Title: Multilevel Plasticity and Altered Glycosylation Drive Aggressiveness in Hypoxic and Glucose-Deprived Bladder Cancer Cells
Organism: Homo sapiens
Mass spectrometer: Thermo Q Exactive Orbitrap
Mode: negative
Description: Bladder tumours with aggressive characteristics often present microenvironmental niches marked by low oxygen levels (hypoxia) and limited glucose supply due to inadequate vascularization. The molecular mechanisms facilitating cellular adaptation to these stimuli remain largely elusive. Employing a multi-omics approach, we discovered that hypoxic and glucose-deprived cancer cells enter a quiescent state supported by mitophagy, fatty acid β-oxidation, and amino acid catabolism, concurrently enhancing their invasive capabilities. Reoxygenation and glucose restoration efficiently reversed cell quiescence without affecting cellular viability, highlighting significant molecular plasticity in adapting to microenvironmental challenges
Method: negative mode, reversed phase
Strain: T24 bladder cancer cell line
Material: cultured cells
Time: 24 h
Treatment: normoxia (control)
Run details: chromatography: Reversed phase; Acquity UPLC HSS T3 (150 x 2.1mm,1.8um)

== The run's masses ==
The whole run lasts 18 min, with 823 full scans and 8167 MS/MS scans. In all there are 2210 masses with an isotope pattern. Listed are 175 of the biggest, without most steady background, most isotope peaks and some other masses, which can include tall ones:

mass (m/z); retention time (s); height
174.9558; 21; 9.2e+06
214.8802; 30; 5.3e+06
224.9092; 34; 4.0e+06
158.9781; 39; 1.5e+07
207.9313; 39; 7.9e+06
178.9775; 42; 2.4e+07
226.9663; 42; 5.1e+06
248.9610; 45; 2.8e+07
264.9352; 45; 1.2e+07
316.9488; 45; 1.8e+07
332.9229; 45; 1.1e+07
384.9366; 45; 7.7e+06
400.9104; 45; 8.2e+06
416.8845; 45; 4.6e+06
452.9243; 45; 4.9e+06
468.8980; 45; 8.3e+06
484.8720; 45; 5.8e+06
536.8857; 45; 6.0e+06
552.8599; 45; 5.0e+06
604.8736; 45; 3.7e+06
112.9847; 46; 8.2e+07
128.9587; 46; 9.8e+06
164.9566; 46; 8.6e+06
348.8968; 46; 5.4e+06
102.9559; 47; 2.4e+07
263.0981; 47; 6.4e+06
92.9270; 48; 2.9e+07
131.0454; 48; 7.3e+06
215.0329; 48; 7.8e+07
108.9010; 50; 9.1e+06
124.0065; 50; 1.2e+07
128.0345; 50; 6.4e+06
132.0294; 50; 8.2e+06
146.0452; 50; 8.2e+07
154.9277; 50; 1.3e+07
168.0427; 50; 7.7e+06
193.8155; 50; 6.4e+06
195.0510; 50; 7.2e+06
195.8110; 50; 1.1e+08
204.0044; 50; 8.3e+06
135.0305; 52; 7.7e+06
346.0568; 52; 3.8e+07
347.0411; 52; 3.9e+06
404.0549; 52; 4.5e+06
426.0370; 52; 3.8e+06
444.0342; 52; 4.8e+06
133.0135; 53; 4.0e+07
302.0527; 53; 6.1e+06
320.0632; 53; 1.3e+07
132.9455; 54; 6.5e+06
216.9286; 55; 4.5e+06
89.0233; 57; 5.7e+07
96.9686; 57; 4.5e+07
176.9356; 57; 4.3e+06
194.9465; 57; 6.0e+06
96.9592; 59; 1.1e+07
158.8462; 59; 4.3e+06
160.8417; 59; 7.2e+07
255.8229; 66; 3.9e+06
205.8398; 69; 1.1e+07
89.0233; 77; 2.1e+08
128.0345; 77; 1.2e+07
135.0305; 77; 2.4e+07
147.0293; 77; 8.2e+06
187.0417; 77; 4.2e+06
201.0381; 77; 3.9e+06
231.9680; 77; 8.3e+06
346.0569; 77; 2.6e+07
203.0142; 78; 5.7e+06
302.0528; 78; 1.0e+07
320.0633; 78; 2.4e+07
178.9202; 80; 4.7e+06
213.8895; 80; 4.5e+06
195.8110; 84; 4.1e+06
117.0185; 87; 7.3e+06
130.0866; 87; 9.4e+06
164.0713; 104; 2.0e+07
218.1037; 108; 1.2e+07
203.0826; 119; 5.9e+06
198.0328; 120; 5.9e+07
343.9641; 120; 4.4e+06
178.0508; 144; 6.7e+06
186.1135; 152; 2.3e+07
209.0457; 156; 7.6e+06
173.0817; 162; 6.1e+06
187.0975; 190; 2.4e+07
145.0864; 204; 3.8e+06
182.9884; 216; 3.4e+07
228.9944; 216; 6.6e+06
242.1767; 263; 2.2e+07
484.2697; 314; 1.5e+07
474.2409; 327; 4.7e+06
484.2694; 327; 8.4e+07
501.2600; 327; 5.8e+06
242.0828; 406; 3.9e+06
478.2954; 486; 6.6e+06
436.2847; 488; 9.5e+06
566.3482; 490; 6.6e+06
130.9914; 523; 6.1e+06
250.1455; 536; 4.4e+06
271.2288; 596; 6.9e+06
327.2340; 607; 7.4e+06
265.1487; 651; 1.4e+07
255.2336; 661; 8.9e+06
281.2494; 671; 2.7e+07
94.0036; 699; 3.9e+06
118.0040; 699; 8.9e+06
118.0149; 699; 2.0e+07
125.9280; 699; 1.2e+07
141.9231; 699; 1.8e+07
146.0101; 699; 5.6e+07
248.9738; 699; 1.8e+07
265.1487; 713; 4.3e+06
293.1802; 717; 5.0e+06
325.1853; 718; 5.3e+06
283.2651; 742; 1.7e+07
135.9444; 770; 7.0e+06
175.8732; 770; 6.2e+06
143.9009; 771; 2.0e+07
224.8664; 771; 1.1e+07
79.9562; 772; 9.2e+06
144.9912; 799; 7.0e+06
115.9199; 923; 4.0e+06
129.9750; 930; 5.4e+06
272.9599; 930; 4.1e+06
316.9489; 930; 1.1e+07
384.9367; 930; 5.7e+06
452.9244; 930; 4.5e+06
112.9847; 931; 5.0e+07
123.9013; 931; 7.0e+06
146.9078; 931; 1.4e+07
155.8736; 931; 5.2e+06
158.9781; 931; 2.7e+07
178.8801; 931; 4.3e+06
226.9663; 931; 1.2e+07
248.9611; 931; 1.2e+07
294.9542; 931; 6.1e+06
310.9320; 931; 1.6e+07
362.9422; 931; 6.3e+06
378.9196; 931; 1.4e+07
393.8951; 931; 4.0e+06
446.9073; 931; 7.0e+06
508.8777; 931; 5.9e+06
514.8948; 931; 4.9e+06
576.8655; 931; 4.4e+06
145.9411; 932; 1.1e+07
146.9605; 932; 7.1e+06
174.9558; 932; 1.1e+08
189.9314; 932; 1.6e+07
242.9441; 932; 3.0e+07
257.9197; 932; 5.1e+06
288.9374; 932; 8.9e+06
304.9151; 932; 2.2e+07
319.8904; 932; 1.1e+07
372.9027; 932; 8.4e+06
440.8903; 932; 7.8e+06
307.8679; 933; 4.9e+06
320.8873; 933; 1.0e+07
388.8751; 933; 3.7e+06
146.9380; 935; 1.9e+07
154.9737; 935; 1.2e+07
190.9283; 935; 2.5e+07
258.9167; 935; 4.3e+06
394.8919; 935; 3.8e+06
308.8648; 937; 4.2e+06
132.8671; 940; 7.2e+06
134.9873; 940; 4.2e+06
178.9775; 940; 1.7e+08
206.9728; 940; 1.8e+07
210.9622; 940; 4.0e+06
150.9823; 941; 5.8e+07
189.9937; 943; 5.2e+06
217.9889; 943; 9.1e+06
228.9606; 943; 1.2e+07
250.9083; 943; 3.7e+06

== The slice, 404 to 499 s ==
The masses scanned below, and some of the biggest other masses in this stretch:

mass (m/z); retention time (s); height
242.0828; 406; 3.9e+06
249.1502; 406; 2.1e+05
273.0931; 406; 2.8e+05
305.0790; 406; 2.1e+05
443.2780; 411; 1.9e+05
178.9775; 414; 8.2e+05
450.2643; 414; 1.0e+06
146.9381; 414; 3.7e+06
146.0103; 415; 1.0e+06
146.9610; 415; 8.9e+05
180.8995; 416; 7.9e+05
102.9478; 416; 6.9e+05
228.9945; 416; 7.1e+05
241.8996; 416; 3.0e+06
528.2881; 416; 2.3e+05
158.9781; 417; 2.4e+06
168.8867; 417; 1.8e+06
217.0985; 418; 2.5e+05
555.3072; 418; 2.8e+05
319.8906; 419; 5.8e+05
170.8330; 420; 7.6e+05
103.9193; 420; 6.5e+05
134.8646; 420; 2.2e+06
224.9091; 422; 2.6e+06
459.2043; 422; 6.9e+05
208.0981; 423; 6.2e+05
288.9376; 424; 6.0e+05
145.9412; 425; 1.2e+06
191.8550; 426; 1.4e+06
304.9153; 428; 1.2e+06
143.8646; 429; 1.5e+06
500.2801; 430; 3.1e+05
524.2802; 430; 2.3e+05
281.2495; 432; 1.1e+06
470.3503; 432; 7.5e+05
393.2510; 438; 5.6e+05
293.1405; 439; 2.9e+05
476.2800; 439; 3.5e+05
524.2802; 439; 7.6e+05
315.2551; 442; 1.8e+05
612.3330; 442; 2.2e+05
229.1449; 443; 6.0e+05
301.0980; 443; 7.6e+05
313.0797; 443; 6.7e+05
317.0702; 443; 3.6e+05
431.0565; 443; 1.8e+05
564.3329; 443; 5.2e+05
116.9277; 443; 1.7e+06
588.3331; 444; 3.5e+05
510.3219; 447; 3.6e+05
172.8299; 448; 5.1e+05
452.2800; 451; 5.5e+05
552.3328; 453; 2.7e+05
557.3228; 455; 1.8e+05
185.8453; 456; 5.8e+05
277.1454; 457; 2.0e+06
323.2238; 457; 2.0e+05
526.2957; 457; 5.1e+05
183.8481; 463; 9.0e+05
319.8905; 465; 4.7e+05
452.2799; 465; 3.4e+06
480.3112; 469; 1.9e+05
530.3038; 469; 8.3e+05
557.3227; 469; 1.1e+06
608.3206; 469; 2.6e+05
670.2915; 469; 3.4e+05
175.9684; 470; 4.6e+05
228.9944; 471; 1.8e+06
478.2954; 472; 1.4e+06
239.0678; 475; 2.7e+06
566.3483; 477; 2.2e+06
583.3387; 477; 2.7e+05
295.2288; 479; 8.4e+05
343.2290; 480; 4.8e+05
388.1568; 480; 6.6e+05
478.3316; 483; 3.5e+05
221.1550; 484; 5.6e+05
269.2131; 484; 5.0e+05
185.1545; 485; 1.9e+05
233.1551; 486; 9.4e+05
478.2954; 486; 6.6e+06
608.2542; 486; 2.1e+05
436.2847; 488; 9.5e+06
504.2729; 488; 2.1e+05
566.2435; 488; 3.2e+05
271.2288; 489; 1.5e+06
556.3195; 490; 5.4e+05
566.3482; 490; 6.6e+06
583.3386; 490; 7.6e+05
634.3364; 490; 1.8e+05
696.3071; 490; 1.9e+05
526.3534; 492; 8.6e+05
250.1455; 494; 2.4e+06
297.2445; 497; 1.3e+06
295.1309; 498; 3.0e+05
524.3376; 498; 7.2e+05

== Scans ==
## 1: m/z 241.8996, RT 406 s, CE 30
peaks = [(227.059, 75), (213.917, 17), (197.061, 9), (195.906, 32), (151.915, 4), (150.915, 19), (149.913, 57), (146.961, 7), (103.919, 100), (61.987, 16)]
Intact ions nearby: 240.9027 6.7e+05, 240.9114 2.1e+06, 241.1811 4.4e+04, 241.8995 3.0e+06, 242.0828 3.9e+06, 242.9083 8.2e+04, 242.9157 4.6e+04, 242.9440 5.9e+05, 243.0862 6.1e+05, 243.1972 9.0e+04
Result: Likely inorganic or metal-containing ion. Estimated probability 0.80. The spectrum may be mixed.

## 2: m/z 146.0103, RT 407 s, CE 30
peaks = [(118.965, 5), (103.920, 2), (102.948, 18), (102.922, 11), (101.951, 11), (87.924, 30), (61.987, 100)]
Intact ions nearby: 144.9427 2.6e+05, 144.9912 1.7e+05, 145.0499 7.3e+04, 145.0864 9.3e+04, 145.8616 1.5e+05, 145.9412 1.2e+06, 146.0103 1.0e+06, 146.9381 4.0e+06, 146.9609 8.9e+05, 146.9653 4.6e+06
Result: Likely inorganic or metal-containing ion. Estimated probability 0.80. The spectrum may be mixed.

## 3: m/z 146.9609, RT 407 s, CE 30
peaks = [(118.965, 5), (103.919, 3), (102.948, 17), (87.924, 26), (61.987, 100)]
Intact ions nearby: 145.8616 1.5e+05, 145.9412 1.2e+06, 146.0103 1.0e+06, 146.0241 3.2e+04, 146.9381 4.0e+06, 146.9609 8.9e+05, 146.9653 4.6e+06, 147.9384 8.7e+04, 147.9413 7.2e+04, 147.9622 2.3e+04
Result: Likely inorganic or metal-containing ion. Estimated probability 0.80. The spectrum may be mixed.

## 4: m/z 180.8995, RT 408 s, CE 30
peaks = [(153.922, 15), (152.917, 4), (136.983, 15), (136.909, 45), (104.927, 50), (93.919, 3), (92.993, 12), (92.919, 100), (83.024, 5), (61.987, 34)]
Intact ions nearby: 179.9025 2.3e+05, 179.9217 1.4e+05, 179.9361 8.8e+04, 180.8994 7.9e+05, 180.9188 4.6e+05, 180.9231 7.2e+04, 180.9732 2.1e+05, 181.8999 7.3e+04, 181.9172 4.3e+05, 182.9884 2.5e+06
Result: Likely inorganic or metal-containing ion. Estimated probability 0.80. The spectrum may be mixed.

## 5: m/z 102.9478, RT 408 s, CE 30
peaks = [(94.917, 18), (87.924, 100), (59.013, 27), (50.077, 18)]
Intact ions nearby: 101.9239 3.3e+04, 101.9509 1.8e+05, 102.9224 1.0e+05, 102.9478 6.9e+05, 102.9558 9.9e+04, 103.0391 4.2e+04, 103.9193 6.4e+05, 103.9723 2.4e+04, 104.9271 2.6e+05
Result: Likely inorganic or metal-containing ion. Estimated probability 0.80.

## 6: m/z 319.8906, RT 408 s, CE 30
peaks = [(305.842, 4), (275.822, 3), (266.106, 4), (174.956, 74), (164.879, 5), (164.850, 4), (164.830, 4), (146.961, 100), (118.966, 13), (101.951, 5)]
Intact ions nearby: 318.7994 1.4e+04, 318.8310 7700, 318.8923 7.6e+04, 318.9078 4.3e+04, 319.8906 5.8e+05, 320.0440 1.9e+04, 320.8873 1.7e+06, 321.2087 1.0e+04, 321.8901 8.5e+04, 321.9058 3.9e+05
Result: Likely inorganic or metal-containing ion. Estimated probability 0.80.

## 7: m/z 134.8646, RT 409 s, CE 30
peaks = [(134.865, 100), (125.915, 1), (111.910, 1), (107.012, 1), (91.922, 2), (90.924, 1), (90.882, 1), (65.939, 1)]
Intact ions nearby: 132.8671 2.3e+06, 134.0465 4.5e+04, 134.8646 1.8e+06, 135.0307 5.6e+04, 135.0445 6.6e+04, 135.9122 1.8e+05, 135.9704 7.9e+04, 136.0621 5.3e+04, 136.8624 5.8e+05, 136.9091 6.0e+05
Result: Likely inorganic or metal-containing ion. Estimated probability 0.65.

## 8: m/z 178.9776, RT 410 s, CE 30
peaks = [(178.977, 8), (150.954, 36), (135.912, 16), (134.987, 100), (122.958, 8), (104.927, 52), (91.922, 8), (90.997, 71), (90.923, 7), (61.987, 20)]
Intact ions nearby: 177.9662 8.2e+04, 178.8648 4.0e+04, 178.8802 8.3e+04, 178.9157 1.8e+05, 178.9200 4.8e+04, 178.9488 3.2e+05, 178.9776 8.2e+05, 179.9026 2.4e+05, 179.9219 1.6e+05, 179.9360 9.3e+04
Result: Likely inorganic or metal-containing ion. Estimated probability 0.80.

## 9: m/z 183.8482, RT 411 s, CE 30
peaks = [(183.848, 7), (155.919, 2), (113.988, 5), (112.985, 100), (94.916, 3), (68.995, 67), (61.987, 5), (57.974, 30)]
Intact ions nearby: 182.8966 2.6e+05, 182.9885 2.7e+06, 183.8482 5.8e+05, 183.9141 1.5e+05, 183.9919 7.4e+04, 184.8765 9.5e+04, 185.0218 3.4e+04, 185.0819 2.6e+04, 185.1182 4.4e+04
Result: Likely inorganic or metal-containing ion. Estimated probability 0.80.

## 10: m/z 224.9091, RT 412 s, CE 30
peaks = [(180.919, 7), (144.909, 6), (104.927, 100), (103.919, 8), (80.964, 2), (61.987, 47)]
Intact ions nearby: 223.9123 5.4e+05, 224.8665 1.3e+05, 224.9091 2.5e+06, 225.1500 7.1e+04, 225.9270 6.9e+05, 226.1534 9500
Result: Likely inorganic or metal-containing ion. Estimated probability 0.80.

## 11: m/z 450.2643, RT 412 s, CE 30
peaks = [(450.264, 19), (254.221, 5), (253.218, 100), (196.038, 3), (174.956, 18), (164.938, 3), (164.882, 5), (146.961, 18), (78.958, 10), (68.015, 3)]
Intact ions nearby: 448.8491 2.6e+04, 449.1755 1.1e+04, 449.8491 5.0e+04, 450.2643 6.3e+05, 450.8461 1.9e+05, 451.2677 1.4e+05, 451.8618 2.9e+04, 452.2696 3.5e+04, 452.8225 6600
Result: Lipid: LPE 16:1 (C21H42NO7P, [M-H]-).
Peak assignments:
- 78.958 O3P-
- 450.264 precursor

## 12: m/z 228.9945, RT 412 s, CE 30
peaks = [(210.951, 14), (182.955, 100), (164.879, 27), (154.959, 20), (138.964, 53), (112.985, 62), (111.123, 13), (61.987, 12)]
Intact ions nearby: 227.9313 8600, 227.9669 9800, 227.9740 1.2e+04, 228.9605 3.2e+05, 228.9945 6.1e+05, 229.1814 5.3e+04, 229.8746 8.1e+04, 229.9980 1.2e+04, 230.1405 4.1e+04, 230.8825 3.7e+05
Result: Best ion formula, uncertain: C4H3F6O4-. Much of the strong signal is not assigned to this ion.

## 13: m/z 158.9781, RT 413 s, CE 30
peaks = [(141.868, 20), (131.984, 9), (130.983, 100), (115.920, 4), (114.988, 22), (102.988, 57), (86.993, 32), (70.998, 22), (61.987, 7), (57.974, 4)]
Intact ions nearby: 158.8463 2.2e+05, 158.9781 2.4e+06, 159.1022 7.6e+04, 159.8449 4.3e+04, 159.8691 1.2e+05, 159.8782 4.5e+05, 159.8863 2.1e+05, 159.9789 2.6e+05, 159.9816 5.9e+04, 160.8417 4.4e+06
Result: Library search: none. No formula scored well. Mass differences fit CO to 130.983, CO2 to 114.988.

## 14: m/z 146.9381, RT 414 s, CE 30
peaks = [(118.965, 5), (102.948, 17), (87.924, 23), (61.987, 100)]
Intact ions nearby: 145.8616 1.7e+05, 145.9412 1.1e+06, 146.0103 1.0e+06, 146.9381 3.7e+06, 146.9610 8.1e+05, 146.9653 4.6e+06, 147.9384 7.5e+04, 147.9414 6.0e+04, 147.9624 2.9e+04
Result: Likely inorganic or metal-containing ion. Estimated probability 0.80. The spectrum may be mixed.

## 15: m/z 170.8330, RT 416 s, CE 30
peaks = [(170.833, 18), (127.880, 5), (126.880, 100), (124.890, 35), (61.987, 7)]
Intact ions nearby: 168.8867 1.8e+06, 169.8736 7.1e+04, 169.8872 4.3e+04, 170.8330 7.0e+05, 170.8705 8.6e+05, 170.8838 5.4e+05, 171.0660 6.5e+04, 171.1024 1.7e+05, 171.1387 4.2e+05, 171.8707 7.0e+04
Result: Likely inorganic or metal-containing ion. Estimated probability 0.80. The spectrum may be mixed.

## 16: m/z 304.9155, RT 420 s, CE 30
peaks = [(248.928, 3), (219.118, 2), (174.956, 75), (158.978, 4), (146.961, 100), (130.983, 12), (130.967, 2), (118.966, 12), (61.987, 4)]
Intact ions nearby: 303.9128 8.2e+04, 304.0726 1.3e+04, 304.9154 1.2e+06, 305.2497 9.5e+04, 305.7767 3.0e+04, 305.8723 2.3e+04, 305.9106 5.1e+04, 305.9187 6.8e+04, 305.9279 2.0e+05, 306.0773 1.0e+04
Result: Likely inorganic or metal-containing ion. Estimated probability 0.80.

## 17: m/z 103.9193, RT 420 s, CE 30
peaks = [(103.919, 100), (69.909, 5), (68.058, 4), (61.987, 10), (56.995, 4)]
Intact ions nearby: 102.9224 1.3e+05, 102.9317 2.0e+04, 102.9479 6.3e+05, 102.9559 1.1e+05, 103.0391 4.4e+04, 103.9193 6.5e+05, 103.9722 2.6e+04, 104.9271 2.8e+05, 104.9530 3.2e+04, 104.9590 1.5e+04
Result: Likely inorganic or metal-containing ion. A better scan would help confirm this. Estimated probability 0.76.

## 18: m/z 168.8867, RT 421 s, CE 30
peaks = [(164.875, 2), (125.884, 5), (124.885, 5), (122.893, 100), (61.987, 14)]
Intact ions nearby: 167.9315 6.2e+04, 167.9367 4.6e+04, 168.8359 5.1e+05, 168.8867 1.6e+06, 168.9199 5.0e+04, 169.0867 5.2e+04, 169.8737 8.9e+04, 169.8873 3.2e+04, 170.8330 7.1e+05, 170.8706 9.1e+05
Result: Likely inorganic or metal-containing ion. Estimated probability 0.80.

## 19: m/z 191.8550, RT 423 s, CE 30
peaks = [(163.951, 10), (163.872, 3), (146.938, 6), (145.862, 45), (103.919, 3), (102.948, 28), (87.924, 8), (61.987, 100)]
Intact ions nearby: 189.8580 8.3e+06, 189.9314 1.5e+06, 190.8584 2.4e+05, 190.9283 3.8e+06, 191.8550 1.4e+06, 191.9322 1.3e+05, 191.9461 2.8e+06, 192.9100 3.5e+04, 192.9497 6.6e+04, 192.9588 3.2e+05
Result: Likely inorganic or metal-containing ion. Estimated probability 0.80. The spectrum may be mixed.

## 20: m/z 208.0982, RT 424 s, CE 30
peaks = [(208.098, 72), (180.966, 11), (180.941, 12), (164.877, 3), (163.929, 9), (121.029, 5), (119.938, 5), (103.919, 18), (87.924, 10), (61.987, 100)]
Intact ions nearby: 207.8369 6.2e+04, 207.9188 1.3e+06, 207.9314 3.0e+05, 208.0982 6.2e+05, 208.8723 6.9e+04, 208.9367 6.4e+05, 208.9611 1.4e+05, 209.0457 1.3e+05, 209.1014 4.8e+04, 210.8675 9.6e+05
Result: Best ion formula, uncertain: C11H14NO3-. Estimated probability 0.50. The spectrum may be mixed.
Peak assignments:
- 121.029 C7H5O2- (C4H9NO lost)
- 208.098 precursor

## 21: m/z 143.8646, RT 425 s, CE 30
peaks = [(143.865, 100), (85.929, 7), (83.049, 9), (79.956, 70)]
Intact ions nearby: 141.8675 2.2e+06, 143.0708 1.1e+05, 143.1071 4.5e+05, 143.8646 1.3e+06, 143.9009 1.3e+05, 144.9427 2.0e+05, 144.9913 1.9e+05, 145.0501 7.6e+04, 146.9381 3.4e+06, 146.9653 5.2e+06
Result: Likely inorganic or metal-containing ion. A better scan would help confirm this. Estimated probability 0.77.

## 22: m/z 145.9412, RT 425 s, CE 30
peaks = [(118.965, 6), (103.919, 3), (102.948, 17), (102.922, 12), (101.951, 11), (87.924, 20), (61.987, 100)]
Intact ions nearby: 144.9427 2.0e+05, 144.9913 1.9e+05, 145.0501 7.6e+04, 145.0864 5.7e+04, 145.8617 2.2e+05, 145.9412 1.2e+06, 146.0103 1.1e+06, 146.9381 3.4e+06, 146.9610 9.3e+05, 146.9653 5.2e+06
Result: Likely inorganic or metal-containing ion. Estimated probability 0.80. The spectrum may be mixed.

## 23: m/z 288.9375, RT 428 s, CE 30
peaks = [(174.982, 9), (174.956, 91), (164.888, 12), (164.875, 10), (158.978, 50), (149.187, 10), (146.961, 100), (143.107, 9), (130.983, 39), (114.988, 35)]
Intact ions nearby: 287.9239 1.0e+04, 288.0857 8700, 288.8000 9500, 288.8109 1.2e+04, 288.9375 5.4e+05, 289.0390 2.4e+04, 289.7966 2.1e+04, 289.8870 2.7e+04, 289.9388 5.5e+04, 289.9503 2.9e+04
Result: Likely inorganic or metal-containing ion. Estimated probability 0.80.

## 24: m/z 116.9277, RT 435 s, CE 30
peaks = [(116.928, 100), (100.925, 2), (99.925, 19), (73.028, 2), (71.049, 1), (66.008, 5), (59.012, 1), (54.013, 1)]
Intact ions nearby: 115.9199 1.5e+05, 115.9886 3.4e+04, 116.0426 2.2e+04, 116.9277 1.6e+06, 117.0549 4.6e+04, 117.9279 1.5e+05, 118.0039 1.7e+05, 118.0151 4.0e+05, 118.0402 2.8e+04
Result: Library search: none. No formula scored well.

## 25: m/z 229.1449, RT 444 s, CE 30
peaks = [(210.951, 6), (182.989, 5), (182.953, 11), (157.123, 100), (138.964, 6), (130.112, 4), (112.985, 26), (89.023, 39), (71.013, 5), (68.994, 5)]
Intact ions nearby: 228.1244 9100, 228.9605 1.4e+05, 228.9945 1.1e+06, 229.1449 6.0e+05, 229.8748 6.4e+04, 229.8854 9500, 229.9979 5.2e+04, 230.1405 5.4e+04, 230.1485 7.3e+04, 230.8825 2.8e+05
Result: Likely formula C12H22O4 ([M-H]-, ion C12H21O4-). Estimated probability 0.99.
Peak assignments:
- 71.013 C3H3O2- (C9H18O2 lost)
- 89.023 C3H5O3- (C9H16O lost)
- 157.123 C9H17O2- (C3H4O2 lost)
Structure candidates for C12H22O4 [M-H]-, most likely first:
- 2-nonanoyloxypropanoic acid, CCCCCCCCC(=O)OC(C)C(=O)O (in silico): 17%
- none of these: 83%

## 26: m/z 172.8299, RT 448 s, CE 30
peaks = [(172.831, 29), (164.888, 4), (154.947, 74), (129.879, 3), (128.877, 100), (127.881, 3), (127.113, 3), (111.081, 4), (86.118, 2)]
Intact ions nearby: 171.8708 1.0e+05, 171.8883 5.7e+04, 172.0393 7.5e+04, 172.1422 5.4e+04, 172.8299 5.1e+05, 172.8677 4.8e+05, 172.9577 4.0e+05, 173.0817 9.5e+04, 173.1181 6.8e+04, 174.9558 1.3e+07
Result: Likely inorganic or metal-containing ion. Estimated probability 0.80. The spectrum may be mixed.

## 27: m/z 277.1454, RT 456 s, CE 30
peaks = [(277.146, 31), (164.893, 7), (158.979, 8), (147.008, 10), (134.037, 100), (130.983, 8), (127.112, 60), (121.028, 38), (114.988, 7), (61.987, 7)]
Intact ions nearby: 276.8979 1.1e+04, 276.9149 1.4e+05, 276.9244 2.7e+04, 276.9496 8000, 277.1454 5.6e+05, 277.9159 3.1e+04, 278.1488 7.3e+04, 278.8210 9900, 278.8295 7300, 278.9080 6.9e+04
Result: Likely formula C16H22O4 ([M-H]-, ion C16H21O4-). Estimated probability 0.80.
Peak assignments:
- 121.028 C7H5O2- (C9H16O2 lost)
- 127.112 C8H15O- (C8H6O3 lost)
- 277.146 precursor

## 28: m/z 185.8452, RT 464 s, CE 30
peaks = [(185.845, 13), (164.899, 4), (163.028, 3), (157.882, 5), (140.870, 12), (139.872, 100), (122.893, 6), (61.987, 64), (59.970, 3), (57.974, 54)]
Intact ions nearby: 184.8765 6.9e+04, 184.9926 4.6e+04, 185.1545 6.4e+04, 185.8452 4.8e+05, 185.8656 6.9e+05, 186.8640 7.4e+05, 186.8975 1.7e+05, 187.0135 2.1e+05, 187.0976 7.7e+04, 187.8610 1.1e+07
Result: Likely inorganic or metal-containing ion. Estimated probability 0.80. The spectrum may be mixed.

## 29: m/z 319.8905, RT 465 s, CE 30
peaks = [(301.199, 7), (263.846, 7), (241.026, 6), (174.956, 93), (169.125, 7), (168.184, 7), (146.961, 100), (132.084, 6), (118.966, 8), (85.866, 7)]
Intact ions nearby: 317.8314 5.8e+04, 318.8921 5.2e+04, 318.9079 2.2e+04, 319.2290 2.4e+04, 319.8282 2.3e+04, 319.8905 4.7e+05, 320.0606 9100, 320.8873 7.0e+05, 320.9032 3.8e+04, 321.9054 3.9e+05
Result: Likely inorganic or metal-containing ion. Estimated probability 0.80.

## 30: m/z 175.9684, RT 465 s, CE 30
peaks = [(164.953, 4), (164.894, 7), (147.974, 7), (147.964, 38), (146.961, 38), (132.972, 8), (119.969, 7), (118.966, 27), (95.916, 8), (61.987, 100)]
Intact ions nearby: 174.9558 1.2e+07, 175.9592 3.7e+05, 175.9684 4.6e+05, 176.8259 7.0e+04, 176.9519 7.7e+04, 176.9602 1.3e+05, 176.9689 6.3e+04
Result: Likely inorganic or metal-containing ion. Estimated probability 0.80.

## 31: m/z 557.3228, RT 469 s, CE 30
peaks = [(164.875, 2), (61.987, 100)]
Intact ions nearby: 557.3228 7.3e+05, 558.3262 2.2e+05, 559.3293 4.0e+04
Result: Best ion formula, uncertain: C26H52ClNO7P-. What was isolated is the M+1 isotope of that ion. Estimated probability 0.74.

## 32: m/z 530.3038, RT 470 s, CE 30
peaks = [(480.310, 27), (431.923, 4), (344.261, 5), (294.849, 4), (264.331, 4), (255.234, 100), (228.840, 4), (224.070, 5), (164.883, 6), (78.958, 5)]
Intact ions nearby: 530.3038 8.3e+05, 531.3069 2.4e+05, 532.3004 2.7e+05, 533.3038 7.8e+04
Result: Likely the lipid LPC 16:0 (C24H50NO7P, [M+Cl]-). Estimated probability 0.82.
Peak assignments:
- 255.234 C16H31O2-

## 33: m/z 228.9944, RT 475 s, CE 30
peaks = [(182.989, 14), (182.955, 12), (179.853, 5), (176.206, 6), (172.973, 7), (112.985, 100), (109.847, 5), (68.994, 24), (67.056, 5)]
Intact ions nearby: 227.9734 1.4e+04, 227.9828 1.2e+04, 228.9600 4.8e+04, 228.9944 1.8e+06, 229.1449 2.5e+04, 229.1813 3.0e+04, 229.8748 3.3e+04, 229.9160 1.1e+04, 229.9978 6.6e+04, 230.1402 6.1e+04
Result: Composition C4H3F6O4-; not identified further. Estimated probability 0.99. Class: Organooxygen compounds.
Peak assignments:
- 68.994 CF3- (C3H3F3O4 lost)
- 112.985 C2F3O2- (C2H3F3O2 lost)
- 182.989 C3HF6O2- (CH2O2 lost)

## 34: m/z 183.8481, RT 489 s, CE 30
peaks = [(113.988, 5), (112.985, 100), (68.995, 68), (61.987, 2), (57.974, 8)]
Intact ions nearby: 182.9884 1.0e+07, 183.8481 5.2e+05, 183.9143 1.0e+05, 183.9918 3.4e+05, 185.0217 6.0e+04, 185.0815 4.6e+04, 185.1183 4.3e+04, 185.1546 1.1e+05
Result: Likely inorganic or metal-containing ion. Estimated probability 0.80. The spectrum may be mixed.

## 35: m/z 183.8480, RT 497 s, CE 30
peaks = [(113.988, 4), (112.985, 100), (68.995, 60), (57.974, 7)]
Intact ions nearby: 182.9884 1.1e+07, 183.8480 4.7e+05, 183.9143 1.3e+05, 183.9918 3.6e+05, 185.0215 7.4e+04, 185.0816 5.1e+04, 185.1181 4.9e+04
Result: Likely inorganic or metal-containing ion. Estimated probability 0.80. The spectrum may be mixed.

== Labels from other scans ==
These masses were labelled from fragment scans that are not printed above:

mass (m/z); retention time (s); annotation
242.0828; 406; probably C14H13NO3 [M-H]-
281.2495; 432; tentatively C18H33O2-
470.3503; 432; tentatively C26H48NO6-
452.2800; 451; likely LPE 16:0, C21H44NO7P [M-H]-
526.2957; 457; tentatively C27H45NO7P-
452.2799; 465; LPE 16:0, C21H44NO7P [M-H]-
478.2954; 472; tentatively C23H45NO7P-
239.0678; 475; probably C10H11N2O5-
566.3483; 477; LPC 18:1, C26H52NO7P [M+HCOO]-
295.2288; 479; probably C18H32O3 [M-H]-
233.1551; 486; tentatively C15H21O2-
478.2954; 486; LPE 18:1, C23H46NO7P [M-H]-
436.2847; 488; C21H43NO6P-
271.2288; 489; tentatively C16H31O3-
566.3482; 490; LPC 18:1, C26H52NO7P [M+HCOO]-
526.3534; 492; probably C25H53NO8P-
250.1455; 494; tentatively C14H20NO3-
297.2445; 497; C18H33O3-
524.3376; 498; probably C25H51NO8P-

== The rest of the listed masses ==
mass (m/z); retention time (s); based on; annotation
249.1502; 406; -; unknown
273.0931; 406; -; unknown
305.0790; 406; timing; probably [M+NO3]- of the molecule that gives 242.0828 (C14H13NO3)
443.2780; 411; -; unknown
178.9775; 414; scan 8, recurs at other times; probably an inorganic or metal-containing ion (perhaps background, or a peak's tail)
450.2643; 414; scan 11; LPE 16:1, C21H42NO7P [M-H]-
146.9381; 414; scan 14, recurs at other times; probably an inorganic or metal-containing ion (perhaps background, or a peak's tail)
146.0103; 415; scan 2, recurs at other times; probably an inorganic or metal-containing ion (perhaps background, or a peak's tail)
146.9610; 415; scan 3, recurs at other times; probably an inorganic or metal-containing ion (perhaps background, or a peak's tail)
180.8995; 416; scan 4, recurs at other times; probably an inorganic or metal-containing ion (perhaps background, or a peak's tail)
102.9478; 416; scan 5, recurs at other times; probably an inorganic or metal-containing ion (perhaps background, or a peak's tail)
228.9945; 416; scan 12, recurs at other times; tentatively C4H3F6O4- (the spectrum may be mixed) (perhaps background, or a peak's tail)
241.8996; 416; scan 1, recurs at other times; probably an inorganic or metal-containing ion (perhaps background, or a peak's tail)
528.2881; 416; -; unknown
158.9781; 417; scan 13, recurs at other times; unknown (perhaps background, or a peak's tail)
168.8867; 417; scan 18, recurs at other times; probably an inorganic or metal-containing ion (perhaps background, or a peak's tail)
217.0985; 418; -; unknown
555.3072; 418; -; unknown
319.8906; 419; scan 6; probably an inorganic or metal-containing ion
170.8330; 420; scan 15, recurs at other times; probably an inorganic or metal-containing ion (perhaps background, or a peak's tail)
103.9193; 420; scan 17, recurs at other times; probably an inorganic or metal-containing ion (perhaps background, or a peak's tail)
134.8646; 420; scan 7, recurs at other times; probably an inorganic or metal-containing ion (perhaps background, or a peak's tail)
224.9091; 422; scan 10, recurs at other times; probably an inorganic or metal-containing ion (perhaps background, or a peak's tail)
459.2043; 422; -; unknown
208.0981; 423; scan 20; tentatively C11H14NO3- (the spectrum may be mixed)
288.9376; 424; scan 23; probably an inorganic or metal-containing ion
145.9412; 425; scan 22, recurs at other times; probably an inorganic or metal-containing ion (perhaps background, or a peak's tail)
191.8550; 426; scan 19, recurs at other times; probably an inorganic or metal-containing ion (perhaps background, or a peak's tail)
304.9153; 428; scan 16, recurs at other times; probably an inorganic or metal-containing ion (perhaps background, or a peak's tail)
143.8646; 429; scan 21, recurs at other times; probably an inorganic or metal-containing ion (perhaps background, or a peak's tail)
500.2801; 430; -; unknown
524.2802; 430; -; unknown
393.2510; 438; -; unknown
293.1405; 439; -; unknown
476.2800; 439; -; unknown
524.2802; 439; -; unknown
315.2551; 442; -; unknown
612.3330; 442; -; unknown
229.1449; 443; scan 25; probably C12H22O4 [M-H]-
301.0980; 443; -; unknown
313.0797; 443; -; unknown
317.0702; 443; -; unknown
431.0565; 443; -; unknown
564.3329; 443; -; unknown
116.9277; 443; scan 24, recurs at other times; unknown (perhaps background, or a peak's tail)
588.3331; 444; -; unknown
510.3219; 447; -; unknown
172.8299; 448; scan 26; probably an inorganic or metal-containing ion
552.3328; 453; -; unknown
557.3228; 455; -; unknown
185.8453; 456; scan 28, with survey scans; probably an isotope peak of 183.8481
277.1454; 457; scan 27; probably C16H22O4 [M-H]-
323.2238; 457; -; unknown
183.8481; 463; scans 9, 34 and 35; probably an inorganic or metal-containing ion
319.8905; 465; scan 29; probably an inorganic or metal-containing ion
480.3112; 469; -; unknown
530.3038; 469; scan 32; likely LPC 16:0, C24H50NO7P [M+Cl]-
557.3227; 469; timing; probably [M+NO3]- of the molecule that gives 530.3038 (likely LPC 16:0)
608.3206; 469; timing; probably [M+CF3COO]- of the molecule that gives 530.3038 (likely LPC 16:0)
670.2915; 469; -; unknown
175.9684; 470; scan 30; probably an inorganic or metal-containing ion
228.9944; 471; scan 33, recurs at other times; C4H3F6O4- (perhaps background, or a peak's tail)
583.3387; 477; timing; probably [M+NO3]- of the molecule that gives 566.3483 (LPC 18:1)
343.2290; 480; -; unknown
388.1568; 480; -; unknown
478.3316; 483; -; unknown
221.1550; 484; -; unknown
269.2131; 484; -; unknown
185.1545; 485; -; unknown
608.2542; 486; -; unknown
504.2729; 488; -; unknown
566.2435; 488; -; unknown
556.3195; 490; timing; probably [M+Cl]- of the molecule that gives 566.3482 (LPC 18:1)
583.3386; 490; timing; probably [M+NO3]- of the molecule that gives 566.3482 (LPC 18:1)
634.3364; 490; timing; probably [M+HCOO+HCOONa]- of the molecule that gives 566.3482 (LPC 18:1)
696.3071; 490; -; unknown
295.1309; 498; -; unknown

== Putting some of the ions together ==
- At 406 s, 2 masses probably come from one molecule, C14H13NO3: 242.0828 [M-H]- and 305.0790 [M+NO3]-.
- At 469 s, 3 masses probably come from one molecule, likely LPC 16:0 (C24H50NO7P): 530.3038 [M+Cl]-, 557.3227 [M+NO3]- and 608.3206 [M+CF3COO]-.
- At 477 s, 2 masses probably come from one molecule, LPC 18:1 (C26H52NO7P): 566.3483 [M+HCOO]- and 583.3387 [M+NO3]-.
- At 490 s, 4 masses probably come from one molecule, LPC 18:1 (C26H52NO7P): 566.3482 [M+HCOO]-, 556.3195 [M+Cl]-, 583.3386 [M+NO3]- and 634.3364 [M+HCOO+HCOONa]-.